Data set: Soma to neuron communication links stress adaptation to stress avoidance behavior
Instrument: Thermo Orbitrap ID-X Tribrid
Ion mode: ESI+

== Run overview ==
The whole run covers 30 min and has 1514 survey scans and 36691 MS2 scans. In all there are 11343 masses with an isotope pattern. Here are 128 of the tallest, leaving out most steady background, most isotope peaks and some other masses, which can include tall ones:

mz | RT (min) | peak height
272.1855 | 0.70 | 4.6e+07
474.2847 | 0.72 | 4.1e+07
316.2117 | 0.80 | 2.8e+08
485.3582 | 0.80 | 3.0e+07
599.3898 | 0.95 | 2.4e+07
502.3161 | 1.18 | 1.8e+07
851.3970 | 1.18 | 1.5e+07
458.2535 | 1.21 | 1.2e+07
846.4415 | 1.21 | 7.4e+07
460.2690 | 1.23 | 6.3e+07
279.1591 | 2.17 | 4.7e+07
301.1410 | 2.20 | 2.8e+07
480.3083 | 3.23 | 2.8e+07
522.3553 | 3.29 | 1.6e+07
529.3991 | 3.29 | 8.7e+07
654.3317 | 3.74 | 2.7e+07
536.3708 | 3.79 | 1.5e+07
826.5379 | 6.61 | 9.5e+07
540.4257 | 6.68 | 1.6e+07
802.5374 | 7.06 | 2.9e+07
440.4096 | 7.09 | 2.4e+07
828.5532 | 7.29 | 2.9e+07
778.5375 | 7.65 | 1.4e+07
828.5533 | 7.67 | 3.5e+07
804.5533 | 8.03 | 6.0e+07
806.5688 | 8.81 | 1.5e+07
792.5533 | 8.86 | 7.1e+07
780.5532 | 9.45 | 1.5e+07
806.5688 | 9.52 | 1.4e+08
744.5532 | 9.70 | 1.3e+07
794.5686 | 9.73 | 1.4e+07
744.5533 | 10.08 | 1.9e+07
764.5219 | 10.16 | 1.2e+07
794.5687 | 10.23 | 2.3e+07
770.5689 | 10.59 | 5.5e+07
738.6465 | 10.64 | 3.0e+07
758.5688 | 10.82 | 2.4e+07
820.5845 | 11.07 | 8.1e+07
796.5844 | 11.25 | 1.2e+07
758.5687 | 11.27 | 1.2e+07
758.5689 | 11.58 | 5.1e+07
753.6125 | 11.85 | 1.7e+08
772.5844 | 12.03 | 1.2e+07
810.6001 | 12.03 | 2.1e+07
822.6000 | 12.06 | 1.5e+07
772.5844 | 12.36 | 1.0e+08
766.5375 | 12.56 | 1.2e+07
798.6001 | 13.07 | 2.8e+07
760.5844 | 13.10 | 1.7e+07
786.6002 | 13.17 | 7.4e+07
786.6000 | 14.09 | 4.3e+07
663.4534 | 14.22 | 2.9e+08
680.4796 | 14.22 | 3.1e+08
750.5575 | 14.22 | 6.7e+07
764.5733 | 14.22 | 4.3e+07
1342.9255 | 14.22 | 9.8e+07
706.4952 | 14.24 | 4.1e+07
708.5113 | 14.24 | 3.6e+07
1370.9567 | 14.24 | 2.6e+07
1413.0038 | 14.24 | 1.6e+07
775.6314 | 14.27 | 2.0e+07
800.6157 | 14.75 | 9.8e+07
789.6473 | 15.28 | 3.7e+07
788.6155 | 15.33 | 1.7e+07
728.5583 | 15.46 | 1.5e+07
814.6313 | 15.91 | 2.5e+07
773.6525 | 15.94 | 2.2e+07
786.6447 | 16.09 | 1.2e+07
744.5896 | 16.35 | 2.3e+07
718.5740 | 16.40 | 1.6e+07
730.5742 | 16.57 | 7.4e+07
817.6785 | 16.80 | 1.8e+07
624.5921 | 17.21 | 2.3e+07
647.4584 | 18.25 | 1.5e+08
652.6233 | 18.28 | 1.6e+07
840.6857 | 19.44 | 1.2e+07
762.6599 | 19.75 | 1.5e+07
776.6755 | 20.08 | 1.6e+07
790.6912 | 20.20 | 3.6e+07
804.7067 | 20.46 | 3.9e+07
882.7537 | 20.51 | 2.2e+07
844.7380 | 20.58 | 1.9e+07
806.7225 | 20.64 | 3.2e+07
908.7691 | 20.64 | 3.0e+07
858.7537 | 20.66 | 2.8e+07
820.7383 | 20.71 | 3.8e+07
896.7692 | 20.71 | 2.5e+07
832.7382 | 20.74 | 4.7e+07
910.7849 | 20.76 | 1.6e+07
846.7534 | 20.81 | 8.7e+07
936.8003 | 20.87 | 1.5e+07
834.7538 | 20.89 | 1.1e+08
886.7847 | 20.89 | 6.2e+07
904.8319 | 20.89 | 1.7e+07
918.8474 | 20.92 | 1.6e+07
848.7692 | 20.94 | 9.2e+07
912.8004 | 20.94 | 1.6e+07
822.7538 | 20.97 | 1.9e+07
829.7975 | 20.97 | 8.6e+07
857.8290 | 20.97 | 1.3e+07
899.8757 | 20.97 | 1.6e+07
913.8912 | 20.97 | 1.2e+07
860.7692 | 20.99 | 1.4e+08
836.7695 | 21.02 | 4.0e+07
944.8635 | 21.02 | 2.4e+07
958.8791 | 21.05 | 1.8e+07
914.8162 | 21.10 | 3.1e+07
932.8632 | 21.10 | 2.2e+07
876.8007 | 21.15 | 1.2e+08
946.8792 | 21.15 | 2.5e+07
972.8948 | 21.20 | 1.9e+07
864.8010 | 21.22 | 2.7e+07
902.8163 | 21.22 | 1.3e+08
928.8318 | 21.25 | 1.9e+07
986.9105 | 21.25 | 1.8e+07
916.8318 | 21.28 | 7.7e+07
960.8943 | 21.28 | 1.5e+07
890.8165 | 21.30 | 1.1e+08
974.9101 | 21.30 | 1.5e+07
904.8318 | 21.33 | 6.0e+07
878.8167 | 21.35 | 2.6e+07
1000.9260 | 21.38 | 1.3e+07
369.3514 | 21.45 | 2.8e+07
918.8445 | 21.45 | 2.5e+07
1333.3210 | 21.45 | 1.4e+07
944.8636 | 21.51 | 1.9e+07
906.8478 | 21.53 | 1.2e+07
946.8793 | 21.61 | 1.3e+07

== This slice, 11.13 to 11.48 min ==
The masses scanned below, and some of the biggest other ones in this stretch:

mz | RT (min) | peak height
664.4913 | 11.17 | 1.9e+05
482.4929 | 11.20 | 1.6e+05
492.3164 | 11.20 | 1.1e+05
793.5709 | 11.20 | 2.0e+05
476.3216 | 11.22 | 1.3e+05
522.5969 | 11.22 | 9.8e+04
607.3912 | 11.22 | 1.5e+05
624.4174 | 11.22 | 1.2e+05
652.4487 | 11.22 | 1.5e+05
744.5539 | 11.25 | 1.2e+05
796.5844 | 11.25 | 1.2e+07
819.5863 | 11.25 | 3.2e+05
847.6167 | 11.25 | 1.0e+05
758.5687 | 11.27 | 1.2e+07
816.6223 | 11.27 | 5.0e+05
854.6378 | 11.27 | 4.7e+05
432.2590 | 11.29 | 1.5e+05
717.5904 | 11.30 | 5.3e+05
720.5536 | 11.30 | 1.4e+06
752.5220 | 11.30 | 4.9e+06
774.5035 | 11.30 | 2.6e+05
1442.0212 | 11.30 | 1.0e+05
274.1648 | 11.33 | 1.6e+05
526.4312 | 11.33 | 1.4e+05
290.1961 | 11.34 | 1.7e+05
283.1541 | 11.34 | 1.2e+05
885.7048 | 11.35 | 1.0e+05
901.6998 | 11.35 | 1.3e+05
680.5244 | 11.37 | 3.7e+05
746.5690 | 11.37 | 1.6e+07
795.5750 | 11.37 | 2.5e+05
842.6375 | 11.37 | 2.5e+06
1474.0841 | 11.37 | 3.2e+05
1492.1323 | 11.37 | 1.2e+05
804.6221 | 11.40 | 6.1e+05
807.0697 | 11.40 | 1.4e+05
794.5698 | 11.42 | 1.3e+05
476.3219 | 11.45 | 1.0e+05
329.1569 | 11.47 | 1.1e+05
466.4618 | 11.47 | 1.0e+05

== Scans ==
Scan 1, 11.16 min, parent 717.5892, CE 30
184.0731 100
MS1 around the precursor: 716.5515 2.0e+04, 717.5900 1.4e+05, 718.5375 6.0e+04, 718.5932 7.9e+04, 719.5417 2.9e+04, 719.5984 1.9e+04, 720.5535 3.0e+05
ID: Tentatively the lipid SM 35:1;O2 (C40H81N2O6P, [M+H]+). This scan alone may not settle the call. Estimated probability 0.66.
Fragment ions: 184.0731 C5H15NO4P+

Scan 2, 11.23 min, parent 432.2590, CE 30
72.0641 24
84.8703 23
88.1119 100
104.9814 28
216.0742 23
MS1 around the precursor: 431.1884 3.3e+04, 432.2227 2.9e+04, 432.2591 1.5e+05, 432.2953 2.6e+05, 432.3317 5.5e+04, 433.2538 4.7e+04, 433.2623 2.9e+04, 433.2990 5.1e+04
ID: Low-mass fragments fit 88.1119 C5H14N+. No confident formula. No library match. The spectrum may be mixed.

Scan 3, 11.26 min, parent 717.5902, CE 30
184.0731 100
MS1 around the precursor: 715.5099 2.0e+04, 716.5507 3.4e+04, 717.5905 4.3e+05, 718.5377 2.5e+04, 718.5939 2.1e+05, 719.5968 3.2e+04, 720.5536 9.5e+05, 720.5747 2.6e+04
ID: sphingomyelin; SM 35:1;O2; C40H81N2O6P; [M+H]+.
Fragment ions: 184.0731 C5H15NO4P+

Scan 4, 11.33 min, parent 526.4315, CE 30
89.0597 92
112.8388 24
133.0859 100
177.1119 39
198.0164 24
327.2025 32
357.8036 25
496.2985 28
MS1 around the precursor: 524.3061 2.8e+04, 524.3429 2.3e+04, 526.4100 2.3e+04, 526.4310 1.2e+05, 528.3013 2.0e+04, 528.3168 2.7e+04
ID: C27H60NO8+; most likely C27H56O8 as [M+NH4]+. No structure assigned. Estimated probability 0.94. Likely class: Organooxygen compounds.
Possible structures for C27H56O8 [M+NH4]+ (probability): 19% CCCCCCCCCCCCCOCCOCCOCCOCCOCCOCCOCCO; 10% CCCCCCCCCCCC(C)OCCOCCOCCOCCOCCOCCOCCO (in silico); 71% not listed

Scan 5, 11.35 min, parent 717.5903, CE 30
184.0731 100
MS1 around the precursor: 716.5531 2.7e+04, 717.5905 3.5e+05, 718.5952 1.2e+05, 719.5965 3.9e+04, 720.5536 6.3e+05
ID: Fragments are those of a sphingomyelin. Mass fits SM 35:1;O2, C40H81N2O6P, as [M+H]+.
Fragment ions: 184.0731 C5H15NO4P+

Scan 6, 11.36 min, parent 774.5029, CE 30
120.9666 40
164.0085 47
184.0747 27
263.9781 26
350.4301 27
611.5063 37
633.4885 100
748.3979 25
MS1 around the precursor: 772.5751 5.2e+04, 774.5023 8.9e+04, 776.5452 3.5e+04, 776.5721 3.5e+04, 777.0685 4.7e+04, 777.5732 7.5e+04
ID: Ion formula C42H74NNaO8P+; adduct and structure open. Estimated probability 0.95. Likely class: Glycerophospholipids.
Fragment ions: 633.4885 C38H68NO4P+•; 263.9781 C9H6NaO6P+•; 184.0747 C12H10NO+; 164.0085 C2H8NNaO4P+

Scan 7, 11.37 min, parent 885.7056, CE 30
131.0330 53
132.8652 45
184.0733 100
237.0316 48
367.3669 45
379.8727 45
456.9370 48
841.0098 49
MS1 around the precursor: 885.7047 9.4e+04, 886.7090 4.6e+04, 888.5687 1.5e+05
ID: Tentative composition C50H98N2O8P+. Estimated probability 0.55.
Fragment ions: 367.3669 C23H47N2O+; 237.0316 C11H10O4P+; 184.0733 C5H15NO4P+; 131.0330 C5H7O4+

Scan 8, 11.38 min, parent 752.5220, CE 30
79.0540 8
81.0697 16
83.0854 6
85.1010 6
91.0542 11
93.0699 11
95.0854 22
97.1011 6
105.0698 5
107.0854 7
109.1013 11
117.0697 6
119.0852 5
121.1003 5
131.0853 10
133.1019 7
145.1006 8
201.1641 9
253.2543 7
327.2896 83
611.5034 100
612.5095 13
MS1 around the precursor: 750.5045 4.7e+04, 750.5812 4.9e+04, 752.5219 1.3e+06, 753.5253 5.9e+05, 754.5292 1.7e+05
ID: phosphatidylethanolamine; PE 37:5; C42H74NO8P; [M+H]+. Only the total of carbons and double bonds is known.
Fragment ions: 611.5034 C40H67O4+; 327.2896 C20H39O3+; 201.1641 C15H21+; 145.1006 C11H13+; 133.1019 C10H13+; 131.0853 C10H11+; 121.1003 C9H13+; 119.0852 C9H11+; 117.0697 C9H9+; 109.1013 C8H13+; 107.0854 C8H11+; 105.0698 C8H9+; 97.1011 C7H13+; 95.0854 C7H11+; 93.0699 C7H9+; 91.0542 C7H7+; 85.1010 C6H13+; 83.0854 C6H11+; 81.0697 C6H9+; 79.0540 C6H7+

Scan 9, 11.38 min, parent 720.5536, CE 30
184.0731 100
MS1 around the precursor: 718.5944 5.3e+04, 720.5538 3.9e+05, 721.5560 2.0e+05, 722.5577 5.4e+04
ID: Lipid: PC 31:0 (C39H78NO8P, [M+H]+).
Fragment ions: 184.0731 C5H15NO4P+

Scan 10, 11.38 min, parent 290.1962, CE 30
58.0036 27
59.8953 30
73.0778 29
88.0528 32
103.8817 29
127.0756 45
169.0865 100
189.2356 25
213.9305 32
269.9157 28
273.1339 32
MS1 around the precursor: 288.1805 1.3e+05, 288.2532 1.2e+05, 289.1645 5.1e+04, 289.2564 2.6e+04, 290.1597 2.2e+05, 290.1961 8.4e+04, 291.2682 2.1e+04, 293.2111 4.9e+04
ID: Tentative composition C14H28NO5+. This scan alone may not settle the call. Much of the strong signal is not assigned to this ion. The spectrum may be mixed.

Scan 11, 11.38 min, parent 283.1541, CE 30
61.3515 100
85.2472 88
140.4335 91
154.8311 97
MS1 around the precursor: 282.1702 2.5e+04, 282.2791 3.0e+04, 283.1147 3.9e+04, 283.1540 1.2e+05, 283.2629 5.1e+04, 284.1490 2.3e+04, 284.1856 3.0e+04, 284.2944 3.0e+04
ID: Ion formula C15H23O5+; adduct and structure open. May be an in-source fragment. Much of the strong signal is not assigned to this ion.

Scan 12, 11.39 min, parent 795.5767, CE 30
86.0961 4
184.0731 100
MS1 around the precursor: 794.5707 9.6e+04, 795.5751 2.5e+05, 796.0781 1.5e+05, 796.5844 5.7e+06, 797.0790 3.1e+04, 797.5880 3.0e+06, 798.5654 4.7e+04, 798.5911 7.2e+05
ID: Tentatively the lipid PS 35:1 (C41H78NO10P, [M+NH4]+). The selected precursor is its M+2 isotope peak. Estimated probability 0.55.

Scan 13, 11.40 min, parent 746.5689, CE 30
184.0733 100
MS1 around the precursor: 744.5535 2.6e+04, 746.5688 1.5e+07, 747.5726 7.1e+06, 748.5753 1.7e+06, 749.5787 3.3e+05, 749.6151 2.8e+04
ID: C41H81NO8P+; most likely C41H80NO8P as [M+H]+. No structure assigned. Estimated probability 0.93. Likely class: Glycerophospholipids.
Fragment ions: 184.0733 C5H15NO4P+

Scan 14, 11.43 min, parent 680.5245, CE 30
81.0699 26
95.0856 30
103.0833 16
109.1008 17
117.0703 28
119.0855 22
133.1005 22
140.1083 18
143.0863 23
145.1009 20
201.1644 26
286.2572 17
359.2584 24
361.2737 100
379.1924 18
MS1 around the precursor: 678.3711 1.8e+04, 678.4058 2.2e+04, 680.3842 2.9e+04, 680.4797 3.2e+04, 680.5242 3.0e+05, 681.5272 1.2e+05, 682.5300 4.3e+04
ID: C43H70NO5+; most likely C43H66O5 as [M+NH4]+. No structure assigned. Estimated probability 1.00. Likely class: Glycerolipids.
Fragment ions: 361.2737 C23H37O3+; 359.2584 C23H35O3+; 201.1644 C15H21+; 145.1009 C11H13+; 133.1005 C10H13+; 119.0855 C9H11+; 117.0703 C9H9+; 109.1008 C8H13+; 95.0856 C7H11+; 81.0699 C6H9+

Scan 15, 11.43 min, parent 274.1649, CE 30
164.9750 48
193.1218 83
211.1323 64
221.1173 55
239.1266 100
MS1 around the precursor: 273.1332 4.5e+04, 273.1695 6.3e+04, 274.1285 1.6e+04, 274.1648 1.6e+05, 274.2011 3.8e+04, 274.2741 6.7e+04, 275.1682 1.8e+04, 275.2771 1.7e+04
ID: Ion formula C13H24NO5+; adduct and structure open. Estimated probability 0.95.
Fragment ions: 239.1266 C13H19O4+ (loss of H2O + NH3); 221.1173 C13H17O3+ (loss of 2 H2O + NH3); 211.1323 C12H19O3+ (loss of CH5NO2); 193.1218 C12H17O2+

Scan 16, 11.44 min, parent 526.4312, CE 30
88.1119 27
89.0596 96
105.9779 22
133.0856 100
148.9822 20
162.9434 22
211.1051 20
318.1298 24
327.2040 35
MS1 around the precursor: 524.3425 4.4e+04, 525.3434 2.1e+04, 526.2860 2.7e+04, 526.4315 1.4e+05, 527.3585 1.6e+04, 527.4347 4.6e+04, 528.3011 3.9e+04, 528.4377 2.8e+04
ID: Ion formula C27H60NO8+; adduct and structure open. Estimated probability 0.98. Likely class: Organooxygen compounds.

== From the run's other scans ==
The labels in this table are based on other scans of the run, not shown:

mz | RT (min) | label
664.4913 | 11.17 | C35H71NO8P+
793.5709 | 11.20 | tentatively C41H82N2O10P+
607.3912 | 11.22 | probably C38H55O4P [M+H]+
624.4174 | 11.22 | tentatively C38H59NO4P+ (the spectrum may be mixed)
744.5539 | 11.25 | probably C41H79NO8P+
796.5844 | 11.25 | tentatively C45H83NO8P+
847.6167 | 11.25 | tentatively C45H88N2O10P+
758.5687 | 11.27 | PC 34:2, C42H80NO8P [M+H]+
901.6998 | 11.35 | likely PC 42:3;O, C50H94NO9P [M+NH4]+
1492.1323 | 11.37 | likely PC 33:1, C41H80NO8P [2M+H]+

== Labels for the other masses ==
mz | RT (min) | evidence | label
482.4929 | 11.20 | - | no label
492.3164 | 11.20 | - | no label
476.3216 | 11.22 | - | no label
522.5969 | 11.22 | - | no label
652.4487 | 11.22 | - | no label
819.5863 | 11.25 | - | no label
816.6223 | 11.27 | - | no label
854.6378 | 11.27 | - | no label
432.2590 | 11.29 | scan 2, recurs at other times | no label (perhaps background, or a peak's tail)
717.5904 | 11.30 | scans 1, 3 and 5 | SM 35:1;O2, C40H81N2O6P [M+H]+
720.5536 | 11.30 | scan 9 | PC 31:0, C39H78NO8P [M+H]+
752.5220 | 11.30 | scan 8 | PE 37:5, C42H74NO8P [M+H]+
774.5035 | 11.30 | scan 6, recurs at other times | C42H74NNaO8P+ (perhaps background, or a peak's tail)
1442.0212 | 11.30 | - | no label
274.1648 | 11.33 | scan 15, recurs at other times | C13H24NO5+ (perhaps background, or a peak's tail)
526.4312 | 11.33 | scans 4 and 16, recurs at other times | probably C27H56O8 [M+NH4]+ (perhaps background, or a peak's tail)
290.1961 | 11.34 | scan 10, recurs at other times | tentatively C14H28NO5+ (the spectrum may be mixed) (perhaps background, or a peak's tail)
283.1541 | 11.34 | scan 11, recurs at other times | probably C15H23O5+ (the spectrum may be mixed) (perhaps background, or a peak's tail)
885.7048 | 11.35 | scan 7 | tentatively C50H98N2O8P+
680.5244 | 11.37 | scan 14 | probably C43H66O5 [M+NH4]+
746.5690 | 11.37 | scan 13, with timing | probably [M+H]+ of the molecule that gives 1492.1323 (likely PC 33:1)
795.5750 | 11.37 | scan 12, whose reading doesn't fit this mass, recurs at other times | no label (perhaps background, or a peak's tail)
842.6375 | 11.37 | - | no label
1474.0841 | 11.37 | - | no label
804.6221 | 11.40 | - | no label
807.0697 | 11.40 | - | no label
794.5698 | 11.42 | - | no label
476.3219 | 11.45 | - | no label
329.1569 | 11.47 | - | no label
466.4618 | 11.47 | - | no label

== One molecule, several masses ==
- At 11.37 min, 2 masses probably come from one molecule, likely PC 33:1 (C41H80NO8P): 1492.1323 [2M+H]+ and 746.5690 [M+H]+.